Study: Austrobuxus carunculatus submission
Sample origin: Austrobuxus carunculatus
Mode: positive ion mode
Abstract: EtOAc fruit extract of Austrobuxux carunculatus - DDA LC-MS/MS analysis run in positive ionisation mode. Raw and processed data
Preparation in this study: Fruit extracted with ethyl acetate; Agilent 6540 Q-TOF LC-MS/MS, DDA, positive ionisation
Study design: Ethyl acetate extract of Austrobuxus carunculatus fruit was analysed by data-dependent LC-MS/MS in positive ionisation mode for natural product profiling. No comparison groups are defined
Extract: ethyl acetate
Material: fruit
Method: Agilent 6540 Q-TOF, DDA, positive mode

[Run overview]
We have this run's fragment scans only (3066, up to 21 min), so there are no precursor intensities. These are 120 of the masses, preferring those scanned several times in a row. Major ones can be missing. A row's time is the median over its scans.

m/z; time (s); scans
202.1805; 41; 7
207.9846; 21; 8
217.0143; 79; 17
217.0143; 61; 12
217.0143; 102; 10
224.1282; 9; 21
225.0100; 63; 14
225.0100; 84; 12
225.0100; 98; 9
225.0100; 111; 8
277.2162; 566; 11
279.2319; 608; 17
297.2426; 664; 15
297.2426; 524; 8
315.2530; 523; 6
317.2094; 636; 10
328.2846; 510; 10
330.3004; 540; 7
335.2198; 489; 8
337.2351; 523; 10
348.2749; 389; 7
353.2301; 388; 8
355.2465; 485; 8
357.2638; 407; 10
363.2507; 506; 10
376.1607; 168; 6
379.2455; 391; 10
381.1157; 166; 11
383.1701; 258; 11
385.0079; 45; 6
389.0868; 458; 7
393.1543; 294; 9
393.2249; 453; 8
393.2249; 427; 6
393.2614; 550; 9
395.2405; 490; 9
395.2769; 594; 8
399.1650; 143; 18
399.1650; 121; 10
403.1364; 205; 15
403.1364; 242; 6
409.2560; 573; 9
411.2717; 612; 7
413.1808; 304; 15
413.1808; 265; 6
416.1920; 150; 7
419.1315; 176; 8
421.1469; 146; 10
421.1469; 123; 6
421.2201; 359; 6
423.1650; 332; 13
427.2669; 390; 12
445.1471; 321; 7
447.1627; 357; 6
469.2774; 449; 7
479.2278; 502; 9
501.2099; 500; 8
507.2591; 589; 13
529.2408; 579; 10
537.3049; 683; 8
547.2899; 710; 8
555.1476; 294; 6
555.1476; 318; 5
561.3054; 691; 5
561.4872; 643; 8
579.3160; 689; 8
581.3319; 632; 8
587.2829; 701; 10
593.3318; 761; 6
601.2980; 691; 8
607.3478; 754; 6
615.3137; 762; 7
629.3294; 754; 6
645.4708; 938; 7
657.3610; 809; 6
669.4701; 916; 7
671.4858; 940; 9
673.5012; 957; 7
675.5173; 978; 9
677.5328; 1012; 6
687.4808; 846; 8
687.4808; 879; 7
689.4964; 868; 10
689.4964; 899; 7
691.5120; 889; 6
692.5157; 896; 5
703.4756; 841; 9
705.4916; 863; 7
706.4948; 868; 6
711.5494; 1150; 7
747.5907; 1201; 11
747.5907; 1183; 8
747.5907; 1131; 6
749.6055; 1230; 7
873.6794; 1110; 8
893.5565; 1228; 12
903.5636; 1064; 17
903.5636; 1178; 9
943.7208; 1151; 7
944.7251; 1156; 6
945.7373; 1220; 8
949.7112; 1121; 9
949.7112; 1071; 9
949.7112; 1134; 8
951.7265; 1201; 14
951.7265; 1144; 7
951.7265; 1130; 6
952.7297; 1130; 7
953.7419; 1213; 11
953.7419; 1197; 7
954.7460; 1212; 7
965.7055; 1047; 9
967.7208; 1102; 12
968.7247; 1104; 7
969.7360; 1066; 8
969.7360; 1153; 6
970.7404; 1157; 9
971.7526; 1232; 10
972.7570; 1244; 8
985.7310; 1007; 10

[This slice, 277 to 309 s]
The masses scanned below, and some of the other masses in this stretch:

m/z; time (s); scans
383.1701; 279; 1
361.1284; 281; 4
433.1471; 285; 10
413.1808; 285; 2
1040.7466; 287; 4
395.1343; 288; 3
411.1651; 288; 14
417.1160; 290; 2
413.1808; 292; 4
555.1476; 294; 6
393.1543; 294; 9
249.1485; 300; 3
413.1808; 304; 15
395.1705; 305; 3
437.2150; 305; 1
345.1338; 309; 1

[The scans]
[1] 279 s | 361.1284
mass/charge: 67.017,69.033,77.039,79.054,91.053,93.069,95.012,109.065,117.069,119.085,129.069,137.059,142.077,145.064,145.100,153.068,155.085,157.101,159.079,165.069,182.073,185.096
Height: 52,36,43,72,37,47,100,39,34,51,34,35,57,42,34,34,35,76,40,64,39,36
Likely formula C19H20O7 ([M+H]+, ion C19H21O7+).
Peak assignments: 67.017 C4H3O+; 69.033 C4H5O+; 77.039 C6H5+; 79.054 C6H7+; 91.053 C7H7+; 93.069 C7H9+; 95.012 C5H3O2+; 109.065 C7H9O+; 117.069 C9H9+; 119.085 C9H11+; 129.069 C10H9+; 137.059 C8H9O2+; 142.077 C11H10+•; 145.064 C10H9O+; 145.100 C11H13+; 155.085 C12H11+; 157.101 C12H13+; 159.079 C11H11O+; 165.069 C13H9+; 182.073 C13H10O+•; 185.096 C13H13O+

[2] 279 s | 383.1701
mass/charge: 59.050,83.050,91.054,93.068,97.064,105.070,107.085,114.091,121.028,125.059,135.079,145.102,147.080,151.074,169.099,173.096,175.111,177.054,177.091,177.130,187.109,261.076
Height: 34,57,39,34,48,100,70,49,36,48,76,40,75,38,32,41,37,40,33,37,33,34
Likely formula C19H26O8 ([M+H]+, ion C19H27O8+).
Peak assignments: 59.050 C3H7O+; 83.050 C5H7O+; 91.054 C7H7+; 97.064 C6H9O+; 105.070 C8H9+; 107.085 C8H11+; 121.028 C7H5O2+; 125.059 C7H9O2+; 145.102 C11H13+; 147.080 C10H11O+; 151.074 C9H11O2+; 173.096 C12H13O+; 175.111 C12H15O+; 177.054 C10H9O3+; 177.091 C11H13O2+

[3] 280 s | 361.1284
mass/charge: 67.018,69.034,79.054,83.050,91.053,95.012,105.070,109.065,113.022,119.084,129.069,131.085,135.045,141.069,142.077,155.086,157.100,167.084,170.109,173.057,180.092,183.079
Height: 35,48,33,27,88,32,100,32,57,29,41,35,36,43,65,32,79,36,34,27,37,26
Likely formula C19H20O7 ([M+H]+, ion C19H21O7+).
Peak assignments: 67.018 C4H3O+; 69.034 C4H5O+; 79.054 C6H7+; 91.053 C7H7+; 95.012 C5H3O2+; 105.070 C8H9+; 109.065 C7H9O+; 113.022 C5H5O3+; 129.069 C10H9+; 131.085 C10H11+; 141.069 C11H9+; 142.077 C11H10+•; 155.086 C12H11+; 157.100 C12H13+; 170.109 C13H14+•

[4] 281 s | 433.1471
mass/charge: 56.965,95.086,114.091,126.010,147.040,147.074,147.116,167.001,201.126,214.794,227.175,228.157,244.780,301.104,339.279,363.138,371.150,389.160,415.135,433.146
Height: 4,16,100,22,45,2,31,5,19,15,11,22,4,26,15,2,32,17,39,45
Composition C20H26NaO9+; not identified further. Another ion of the same compound would help confirm this.

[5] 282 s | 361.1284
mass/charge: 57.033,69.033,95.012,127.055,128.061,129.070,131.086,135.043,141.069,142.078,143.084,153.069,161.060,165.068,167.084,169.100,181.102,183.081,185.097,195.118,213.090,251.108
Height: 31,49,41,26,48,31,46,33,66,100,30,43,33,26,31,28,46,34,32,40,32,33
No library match. No formula scored well. Mass differences fit C6H8O6 to 185.097. By mass alone: 131.086 C10H11+, 129.070 C10H9+, 95.012 C5H3O2+, 57.033 C3H5O+.

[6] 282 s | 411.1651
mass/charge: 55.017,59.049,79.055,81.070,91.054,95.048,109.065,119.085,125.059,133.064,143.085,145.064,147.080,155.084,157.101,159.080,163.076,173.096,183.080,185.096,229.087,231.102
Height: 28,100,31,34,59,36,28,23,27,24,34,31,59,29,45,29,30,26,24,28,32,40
Likely formula C20H26O9 ([M+H]+, ion C20H27O9+).
Peak assignments: 55.017 C3H3O+; 59.049 C3H7O+; 79.055 C6H7+; 81.070 C6H9+; 91.054 C7H7+; 95.048 C6H7O+; 109.065 C7H9O+; 119.085 C9H11+; 125.059 C7H9O2+; 133.064 C9H9O+; 143.085 C11H11+; 145.064 C10H9O+; 147.080 C10H11O+; 155.084 C12H11+; 157.101 C12H13+; 159.080 C11H11O+; 163.076 C10H11O2+; 173.096 C12H13O+; 183.080 C13H11O+; 185.096 C13H13O+; 231.102 C14H15O3+

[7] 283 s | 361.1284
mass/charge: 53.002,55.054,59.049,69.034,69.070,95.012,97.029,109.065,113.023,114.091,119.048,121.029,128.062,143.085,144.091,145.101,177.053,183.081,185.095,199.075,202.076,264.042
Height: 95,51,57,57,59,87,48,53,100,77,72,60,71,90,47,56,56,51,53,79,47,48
Likely formula C19H20O7 ([M+H]+, ion C19H21O7+). This scan alone may not settle the call.
Structure candidates for C19H20O7 [M+H]+, most likely first: Vernodalin, C=CC12COC(=O)C(=C)C1C1OC(=O)C(=C)C1C(OC(=O)C(=C)CO)C2 16%; Elephantopin, C=C(C)C(=O)OC1CC2=CC(CC3(C)OC3C3OC(=O)C(=C)C13)OC2=O 8%; Goyazensolide, C=C(C)C(=O)OC1CC2(C)OC(=CC2=O)C(CO)=CC2OC(=O)C(=C)C21 6%; not listed 70%
Peak assignments: 53.002 C3HO+; 55.054 C4H7+; 59.049 C3H7O+; 69.034 C4H5O+; 69.070 C5H9+; 95.012 C5H3O2+; 97.029 C5H5O2+; 109.065 C7H9O+; 113.023 C5H5O3+; 119.048 C8H7O+; 128.062 C10H8+•; 143.085 C11H11+; 145.101 C11H13+; 183.081 C13H11O+; 185.095 C13H13O+; 199.075 C13H11O2+

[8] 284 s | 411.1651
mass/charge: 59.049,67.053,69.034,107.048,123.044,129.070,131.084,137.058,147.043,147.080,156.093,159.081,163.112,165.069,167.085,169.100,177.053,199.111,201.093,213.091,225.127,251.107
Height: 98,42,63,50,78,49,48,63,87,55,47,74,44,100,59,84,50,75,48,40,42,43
Likely formula C20H26O9 ([M+H]+, ion C20H27O9+).
Structure candidates for C20H26O9 [M+H]+, most likely first: Bruceine D, CC1=CC(=O)C(O)C2(C)C1CC1OC(=O)C(O)C3(O)C4(C)OCC13C2C(O)C4O 6%; COC1C2OC(=O)C(C3(O)C4OC4C4(CC(C(C)O)C(=O)O4)C13C)C21OC1(C)C 5%; not listed 89%
Peak assignments: 59.049 C3H7O+; 67.053 C5H7+; 69.034 C4H5O+; 123.044 C7H7O2+; 129.070 C10H9+; 131.084 C10H11+; 147.043 C9H7O2+; 147.080 C10H11O+; 156.093 C12H12+•; 159.081 C11H11O+; 163.112 C11H15O+; 165.069 C13H9+; 167.085 C13H11+; 169.100 C13H13+; 177.053 C10H9O3+; 199.111 C14H15O+; 213.091 C14H13O2+; 225.127 C16H17O+; 251.107 C17H15O2+

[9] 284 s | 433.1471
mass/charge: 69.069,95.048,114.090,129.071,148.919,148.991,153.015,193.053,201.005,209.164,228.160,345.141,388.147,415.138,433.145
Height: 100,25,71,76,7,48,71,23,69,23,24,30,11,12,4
Appears at about the same time as scan 6, and the two masses fit one molecule, C20H26O9, as [M+H]+ there and [M+Na]+ here. So this ion is probably C20H26NaO9+.

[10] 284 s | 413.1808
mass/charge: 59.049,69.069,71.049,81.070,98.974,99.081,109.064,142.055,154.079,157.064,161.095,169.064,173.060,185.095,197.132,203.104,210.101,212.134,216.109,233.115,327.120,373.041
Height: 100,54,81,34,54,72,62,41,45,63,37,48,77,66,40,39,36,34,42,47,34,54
Ion formula probably C20H29O9+.
Peak assignments: 59.049 C3H7O+; 69.069 C5H9+; 71.049 C4H7O+; 81.070 C6H9+; 99.081 C6H11O+; 109.064 C7H9O+; 157.064 C11H9O+; 161.095 C11H13O+; 169.064 C12H9O+; 173.060 C11H9O2+; 185.095 C13H13O+; 197.132 C15H17+

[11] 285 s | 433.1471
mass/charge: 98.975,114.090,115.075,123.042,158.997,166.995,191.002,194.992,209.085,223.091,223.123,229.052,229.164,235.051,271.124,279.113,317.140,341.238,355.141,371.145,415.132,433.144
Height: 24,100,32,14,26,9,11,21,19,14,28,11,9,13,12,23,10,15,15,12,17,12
Comes out with scan 6, and together they fit one molecule, C20H26O9, as [M+H]+ there and [M+Na]+ here. The ion is then C20H26NaO9+.

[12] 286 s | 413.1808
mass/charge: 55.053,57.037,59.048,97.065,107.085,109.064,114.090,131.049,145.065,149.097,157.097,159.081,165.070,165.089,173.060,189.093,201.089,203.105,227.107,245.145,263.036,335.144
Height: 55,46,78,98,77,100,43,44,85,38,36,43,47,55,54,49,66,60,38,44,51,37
Ion formula probably C20H29O9+.

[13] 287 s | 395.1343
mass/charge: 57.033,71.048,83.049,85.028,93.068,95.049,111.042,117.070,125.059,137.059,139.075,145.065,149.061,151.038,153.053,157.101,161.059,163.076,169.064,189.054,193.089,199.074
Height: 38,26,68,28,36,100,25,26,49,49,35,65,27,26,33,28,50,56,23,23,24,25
Ion formula probably C19H23O9+.
Peak assignments: 57.033 C3H5O+; 71.048 C4H7O+; 83.049 C5H7O+; 85.028 C4H5O2+; 95.049 C6H7O+; 117.070 C9H9+; 125.059 C7H9O2+; 137.059 C8H9O2+; 139.075 C8H11O2+; 145.065 C10H9O+; 157.101 C12H13+; 161.059 C10H9O2+; 163.076 C10H11O2+; 169.064 C12H9O+; 189.054 C11H9O3+

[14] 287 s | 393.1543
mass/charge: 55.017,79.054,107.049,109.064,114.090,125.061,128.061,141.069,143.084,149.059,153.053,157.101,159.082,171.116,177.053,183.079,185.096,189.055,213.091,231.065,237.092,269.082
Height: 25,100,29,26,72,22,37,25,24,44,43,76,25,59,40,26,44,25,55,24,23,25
Likely formula C20H24O8 ([M+H]+, ion C20H25O8+).
Peak assignments: 55.017 C3H3O+; 79.054 C6H7+; 107.049 C7H7O+; 109.064 C7H9O+; 141.069 C11H9+; 149.059 C9H9O2+; 153.053 C8H9O3+; 157.101 C12H13+; 171.116 C13H15+; 177.053 C10H9O3+; 185.096 C13H13O+; 189.055 C11H9O3+; 213.091 C14H13O2+; 231.065 C13H11O4+

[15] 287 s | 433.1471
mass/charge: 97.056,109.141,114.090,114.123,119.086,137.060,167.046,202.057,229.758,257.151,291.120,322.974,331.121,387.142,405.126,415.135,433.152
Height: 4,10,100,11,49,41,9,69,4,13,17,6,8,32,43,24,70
Elutes with scan 6, and the two masses fit one molecule, C20H26O9, as [M+H]+ there and [M+Na]+ here. Without that clue: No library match. No formula scored well. Mass differences fit H2O to 415.135, CH2O2 to 387.142.

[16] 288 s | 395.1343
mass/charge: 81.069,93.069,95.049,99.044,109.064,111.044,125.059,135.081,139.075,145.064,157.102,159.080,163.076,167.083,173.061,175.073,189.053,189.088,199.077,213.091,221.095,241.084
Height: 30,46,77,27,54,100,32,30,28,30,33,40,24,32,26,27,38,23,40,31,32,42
Ion formula probably C19H23O9+.
Peak assignments: 81.069 C6H9+; 93.069 C7H9+; 95.049 C6H7O+; 99.044 C5H7O2+; 109.064 C7H9O+; 111.044 C6H7O2+; 125.059 C7H9O2+; 135.081 C9H11O+; 139.075 C8H11O2+; 145.064 C10H9O+; 157.102 C12H13+; 159.080 C11H11O+; 163.076 C10H11O2+; 189.053 C11H9O3+; 213.091 C14H13O2+; 221.095 C16H13O+

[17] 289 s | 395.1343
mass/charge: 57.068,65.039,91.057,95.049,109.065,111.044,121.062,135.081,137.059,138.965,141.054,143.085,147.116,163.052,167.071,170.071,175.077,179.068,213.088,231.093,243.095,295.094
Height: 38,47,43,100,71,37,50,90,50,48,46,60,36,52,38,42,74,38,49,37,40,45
Ion formula probably C19H23O9+.

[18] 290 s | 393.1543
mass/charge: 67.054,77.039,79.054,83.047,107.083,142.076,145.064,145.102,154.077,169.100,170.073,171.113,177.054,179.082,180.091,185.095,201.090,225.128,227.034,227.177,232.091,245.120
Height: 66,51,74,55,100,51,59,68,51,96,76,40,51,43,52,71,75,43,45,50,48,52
Ion formula probably C20H25O8+.

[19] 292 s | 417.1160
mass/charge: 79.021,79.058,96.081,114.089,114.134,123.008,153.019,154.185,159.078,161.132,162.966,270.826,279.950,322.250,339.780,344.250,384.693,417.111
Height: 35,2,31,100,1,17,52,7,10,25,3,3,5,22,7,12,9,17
Ion formula probably C19H22NaO9+. Another ion of the same compound would help confirm this.

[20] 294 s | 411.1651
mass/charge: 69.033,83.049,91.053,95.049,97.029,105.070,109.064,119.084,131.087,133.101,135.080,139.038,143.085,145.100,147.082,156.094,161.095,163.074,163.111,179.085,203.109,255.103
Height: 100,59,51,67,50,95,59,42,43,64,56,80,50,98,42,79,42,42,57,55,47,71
Composition C20H27O9+; not identified further.
Peak assignments: 69.033 C4H5O+; 83.049 C5H7O+; 95.049 C6H7O+; 97.029 C5H5O2+; 105.070 C8H9+; 109.064 C7H9O+; 133.101 C10H13+; 135.080 C9H11O+; 139.038 C7H7O3+; 143.085 C11H11+; 145.100 C11H13+; 161.095 C11H13O+; 163.074 C10H11O2+; 163.111 C11H15O+; 179.085 C14H11+

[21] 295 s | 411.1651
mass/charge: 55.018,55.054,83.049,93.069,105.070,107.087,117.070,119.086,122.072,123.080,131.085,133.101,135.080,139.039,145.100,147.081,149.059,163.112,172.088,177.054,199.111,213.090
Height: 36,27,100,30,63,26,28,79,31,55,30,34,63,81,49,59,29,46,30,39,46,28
Likely formula C20H26O9 ([M+H]+, ion C20H27O9+).
Peak assignments: 55.018 C3H3O+; 55.054 C4H7+; 83.049 C5H7O+; 105.070 C8H9+; 117.070 C9H9+; 119.086 C9H11+; 122.072 C8H10O+•; 123.080 C8H11O+; 131.085 C10H11+; 133.101 C10H13+; 135.080 C9H11O+; 139.039 C7H7O3+; 145.100 C11H13+; 147.081 C10H11O+; 149.059 C9H9O2+; 163.112 C11H15O+; 172.088 C12H12O+•; 177.054 C10H9O3+; 199.111 C14H15O+

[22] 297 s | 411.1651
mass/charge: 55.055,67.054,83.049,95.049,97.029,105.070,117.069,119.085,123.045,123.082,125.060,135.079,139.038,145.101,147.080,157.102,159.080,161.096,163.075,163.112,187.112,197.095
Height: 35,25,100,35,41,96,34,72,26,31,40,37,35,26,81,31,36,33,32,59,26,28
Likely formula C20H26O9 ([M+H]+, ion C20H27O9+).
Peak assignments: 55.055 C4H7+; 67.054 C5H7+; 83.049 C5H7O+; 95.049 C6H7O+; 97.029 C5H5O2+; 105.070 C8H9+; 117.069 C9H9+; 119.085 C9H11+; 123.045 C7H7O2+; 125.060 C7H9O2+; 139.038 C7H7O3+; 145.101 C11H13+; 147.080 C10H11O+; 157.102 C12H13+; 159.080 C11H11O+; 161.096 C11H13O+; 163.075 C10H11O2+; 163.112 C11H15O+; 187.112 C13H15O+

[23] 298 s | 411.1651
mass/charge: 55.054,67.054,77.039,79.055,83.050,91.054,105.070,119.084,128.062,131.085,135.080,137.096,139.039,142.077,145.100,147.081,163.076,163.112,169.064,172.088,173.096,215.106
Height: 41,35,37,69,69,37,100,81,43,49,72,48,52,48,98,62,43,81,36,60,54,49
Likely formula C20H26O9 ([M+H]+, ion C20H27O9+).
Structure candidates for C20H26O9 [M+H]+, most likely first: Bruceine D, CC1=CC(=O)C(O)C2(C)C1CC1OC(=O)C(O)C3(O)C4(C)OCC13C2C(O)C4O 6%; COC1C2OC(=O)C(C3(O)C4OC4C4(CC(C(C)O)C(=O)O4)C13C)C21OC1(C)C 4%; not listed 90%
Peak assignments: 55.054 C4H7+; 67.054 C5H7+; 77.039 C6H5+; 79.055 C6H7+; 83.050 C5H7O+; 91.054 C7H7+; 105.070 C8H9+; 128.062 C10H8+•; 131.085 C10H11+; 135.080 C9H11O+; 137.096 C9H13O+; 139.039 C7H7O3+; 142.077 C11H10+•; 145.100 C11H13+; 147.081 C10H11O+; 163.076 C10H11O2+; 163.112 C11H15O+; 169.064 C12H9O+; 172.088 C12H12O+•; 173.096 C12H13O+; 215.106 C14H15O2+

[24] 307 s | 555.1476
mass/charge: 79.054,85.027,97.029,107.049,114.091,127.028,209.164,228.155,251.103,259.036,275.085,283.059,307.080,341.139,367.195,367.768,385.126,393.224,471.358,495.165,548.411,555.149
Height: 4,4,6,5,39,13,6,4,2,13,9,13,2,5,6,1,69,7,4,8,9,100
Ion formula probably C26H28NaO12+.
Peak assignments: 79.054 C6H7+; 97.029 C5H5O2+; 107.049 C7H7O+; 259.036 C15H8NaO3+; 283.059 C16H11O5+; 341.139 C20H21O5+; 555.149 C26H28NaO12+ precursor

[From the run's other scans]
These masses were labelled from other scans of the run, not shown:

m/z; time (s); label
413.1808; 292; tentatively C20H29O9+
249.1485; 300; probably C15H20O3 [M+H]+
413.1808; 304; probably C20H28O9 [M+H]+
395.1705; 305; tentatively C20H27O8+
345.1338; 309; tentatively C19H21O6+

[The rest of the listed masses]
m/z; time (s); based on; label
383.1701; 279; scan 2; probably C19H26O8 [M+H]+
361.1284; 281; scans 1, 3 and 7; probably C19H20O7 [M+H]+
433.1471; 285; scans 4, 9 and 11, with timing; probably [M+Na]+ of the molecule that gives 411.1651 (C20H26O9)
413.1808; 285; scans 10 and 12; tentatively C20H29O9+
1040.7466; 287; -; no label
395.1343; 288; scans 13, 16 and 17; tentatively C19H23O9+
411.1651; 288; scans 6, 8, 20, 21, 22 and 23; probably C20H26O9 [M+H]+
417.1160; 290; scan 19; tentatively C19H22NaO9+
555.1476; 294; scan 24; tentatively C26H28NaO12+
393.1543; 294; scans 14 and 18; probably C20H24O8 [M+H]+
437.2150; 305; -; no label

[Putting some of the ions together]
- At 288 s, 2 masses probably come from one molecule, C20H26O9: 411.1651 [M+H]+ and 433.1471 [M+Na]+.